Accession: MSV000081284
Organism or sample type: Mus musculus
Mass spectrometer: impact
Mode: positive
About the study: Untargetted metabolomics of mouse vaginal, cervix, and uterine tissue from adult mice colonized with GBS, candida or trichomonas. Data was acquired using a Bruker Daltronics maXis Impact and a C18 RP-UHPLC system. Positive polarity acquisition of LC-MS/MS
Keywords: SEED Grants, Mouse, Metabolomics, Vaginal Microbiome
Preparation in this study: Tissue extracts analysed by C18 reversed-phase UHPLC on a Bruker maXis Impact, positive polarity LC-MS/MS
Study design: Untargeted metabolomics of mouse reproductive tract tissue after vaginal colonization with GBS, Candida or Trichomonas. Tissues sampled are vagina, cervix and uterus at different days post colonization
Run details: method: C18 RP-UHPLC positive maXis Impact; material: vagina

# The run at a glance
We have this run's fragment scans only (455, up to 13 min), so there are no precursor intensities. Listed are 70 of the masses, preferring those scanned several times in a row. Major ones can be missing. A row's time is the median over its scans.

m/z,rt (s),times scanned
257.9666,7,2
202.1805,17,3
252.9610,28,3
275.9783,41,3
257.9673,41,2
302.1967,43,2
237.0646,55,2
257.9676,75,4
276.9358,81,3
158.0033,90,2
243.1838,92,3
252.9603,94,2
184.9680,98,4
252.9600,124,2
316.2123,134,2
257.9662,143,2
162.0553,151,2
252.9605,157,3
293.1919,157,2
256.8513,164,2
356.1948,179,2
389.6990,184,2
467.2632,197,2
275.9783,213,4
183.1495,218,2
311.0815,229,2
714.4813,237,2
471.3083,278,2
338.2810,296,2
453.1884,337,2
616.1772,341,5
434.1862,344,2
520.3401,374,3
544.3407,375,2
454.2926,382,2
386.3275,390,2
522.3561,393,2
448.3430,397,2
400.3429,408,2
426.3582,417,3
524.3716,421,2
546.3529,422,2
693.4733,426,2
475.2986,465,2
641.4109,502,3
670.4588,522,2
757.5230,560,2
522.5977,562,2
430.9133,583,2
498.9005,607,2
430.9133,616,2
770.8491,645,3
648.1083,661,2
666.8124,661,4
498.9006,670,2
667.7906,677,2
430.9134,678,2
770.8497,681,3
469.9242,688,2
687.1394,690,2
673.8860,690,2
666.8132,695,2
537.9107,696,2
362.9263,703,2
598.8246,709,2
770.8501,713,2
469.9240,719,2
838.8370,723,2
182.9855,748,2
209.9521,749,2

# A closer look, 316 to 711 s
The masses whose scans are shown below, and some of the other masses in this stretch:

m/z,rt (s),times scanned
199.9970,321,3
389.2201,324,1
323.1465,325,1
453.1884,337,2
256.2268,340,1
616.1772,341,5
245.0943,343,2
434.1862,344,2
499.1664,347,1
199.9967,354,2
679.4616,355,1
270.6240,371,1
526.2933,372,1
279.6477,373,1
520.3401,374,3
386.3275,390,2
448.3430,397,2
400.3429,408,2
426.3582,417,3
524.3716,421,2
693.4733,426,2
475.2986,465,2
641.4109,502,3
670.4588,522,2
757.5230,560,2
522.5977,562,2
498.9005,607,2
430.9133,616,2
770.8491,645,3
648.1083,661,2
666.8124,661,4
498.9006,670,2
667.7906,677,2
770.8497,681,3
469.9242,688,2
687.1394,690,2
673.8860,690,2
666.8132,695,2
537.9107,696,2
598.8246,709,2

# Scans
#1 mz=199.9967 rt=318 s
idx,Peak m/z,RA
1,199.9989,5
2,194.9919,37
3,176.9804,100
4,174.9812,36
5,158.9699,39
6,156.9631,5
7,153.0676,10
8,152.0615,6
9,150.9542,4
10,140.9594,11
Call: Likely inorganic or metal-containing ion.

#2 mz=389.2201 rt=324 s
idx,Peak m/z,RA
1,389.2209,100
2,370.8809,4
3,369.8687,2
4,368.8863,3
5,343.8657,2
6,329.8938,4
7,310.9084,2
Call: Tentative composition C23H30N2NaO2+. This scan alone may not settle the call.

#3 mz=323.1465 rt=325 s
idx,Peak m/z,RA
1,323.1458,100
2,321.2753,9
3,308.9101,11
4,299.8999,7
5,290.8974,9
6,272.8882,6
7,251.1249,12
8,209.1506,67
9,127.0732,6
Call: The ion is C15H24NaO6+. This scan alone may not settle the call.
Peaks: 127.0732: C5H12NaO2+ (C10H12O4 lost); 209.1506: C11H22NaO2+ (C4H2O4 lost); 251.1249: C12H20NaO4+ (C3H4O2 lost); 323.1458: C15H24NaO6+ (precursor)

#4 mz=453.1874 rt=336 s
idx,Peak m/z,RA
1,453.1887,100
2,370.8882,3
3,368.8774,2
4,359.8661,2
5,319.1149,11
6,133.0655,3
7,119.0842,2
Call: Tentative composition C24H30NaO7+. This scan alone may not settle the call.
Peaks: 133.0655: C9H9O+; 319.1149: C15H20NaO6+ (C9H10O lost); 453.1887: C24H30NaO7+ (precursor)

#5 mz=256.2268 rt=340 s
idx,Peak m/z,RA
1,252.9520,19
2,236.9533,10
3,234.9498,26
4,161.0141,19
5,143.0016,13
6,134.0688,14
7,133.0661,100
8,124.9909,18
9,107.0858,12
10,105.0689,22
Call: No annotation.

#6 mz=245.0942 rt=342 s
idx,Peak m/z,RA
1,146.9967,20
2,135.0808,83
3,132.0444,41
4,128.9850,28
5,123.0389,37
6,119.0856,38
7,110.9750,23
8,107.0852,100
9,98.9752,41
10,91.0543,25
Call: By mass alone: 135.0808 C9H11O+, 119.0856 C9H11+, 107.0852 C8H11+, 91.0543 C7H7+.

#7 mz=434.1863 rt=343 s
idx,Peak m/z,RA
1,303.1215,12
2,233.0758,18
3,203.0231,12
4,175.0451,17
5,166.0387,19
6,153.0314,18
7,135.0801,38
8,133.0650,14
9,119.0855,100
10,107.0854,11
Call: By mass alone: 119.0855 C9H11+, 107.0854 C8H11+.

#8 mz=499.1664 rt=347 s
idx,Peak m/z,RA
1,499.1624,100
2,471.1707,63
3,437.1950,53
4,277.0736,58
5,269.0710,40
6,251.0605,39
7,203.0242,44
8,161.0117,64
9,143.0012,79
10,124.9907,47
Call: Likely metal adduct ion.

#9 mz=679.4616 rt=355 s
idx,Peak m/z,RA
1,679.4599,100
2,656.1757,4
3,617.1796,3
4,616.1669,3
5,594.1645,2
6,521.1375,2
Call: Tentative composition C33H68NaO12+. Another ion of the same compound would help confirm this.

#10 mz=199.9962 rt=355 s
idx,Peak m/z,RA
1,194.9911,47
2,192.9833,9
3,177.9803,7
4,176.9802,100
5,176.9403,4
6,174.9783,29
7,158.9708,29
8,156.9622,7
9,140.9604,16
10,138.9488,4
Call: Likely inorganic or metal-containing ion.

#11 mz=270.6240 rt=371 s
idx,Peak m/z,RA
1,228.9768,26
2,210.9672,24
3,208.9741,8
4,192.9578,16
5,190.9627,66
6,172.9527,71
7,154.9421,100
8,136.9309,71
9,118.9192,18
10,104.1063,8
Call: Likely inorganic or metal-containing ion.

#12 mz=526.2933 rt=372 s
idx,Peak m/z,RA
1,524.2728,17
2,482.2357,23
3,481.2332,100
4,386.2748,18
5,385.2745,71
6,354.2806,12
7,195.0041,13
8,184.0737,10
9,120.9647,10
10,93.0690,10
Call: Tentative composition C27H45NO7P+. Likely class: Glycerophospholipids.
Peaks: 93.0690: C7H9+; 184.0737: C5H15NO4P+; 354.2806: C24H36NO+ (C3H9O6P lost); 385.2745: C25H37O3+ (C2H8NO4P lost); 481.2332: C25H38O7P+ (C2H7N lost)

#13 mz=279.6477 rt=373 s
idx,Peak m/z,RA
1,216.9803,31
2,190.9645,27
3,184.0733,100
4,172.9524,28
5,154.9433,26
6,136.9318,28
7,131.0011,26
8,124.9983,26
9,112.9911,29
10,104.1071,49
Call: No confident match or formula.

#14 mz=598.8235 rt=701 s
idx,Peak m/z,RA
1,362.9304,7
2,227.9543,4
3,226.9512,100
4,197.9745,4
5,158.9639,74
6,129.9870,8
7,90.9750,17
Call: Likely inorganic or metal-containing ion.

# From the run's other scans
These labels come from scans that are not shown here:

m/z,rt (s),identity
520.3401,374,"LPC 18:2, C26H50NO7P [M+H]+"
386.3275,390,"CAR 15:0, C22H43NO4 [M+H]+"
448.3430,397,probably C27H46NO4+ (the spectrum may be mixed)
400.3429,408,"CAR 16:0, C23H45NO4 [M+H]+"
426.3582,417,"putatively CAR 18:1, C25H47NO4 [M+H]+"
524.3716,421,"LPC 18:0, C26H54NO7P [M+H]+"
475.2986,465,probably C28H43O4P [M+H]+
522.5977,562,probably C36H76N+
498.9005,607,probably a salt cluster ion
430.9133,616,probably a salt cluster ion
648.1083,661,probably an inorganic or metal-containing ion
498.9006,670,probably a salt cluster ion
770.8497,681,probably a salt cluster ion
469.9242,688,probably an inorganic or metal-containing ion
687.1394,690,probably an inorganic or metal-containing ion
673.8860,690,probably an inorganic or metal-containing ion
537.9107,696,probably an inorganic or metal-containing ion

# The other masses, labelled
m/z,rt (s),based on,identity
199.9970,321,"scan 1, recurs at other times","probably an inorganic or metal-containing ion (perhaps background, or a peak's tail)"
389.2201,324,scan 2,tentatively C23H30N2NaO2+
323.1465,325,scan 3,probably C15H24NaO6+
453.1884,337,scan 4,tentatively C24H30NaO7+
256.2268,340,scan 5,no label
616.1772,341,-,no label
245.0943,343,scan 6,no label
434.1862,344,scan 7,no label
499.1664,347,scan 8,probably a metal adduct ion
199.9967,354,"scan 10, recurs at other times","probably an inorganic or metal-containing ion (perhaps background, or a peak's tail)"
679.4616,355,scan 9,tentatively C33H68NaO12+
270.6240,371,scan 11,probably an inorganic or metal-containing ion
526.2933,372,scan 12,tentatively C27H45NO7P+
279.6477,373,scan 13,no label
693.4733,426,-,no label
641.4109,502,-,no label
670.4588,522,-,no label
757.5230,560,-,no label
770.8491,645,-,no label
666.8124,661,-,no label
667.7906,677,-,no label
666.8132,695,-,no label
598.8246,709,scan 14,probably an inorganic or metal-containing ion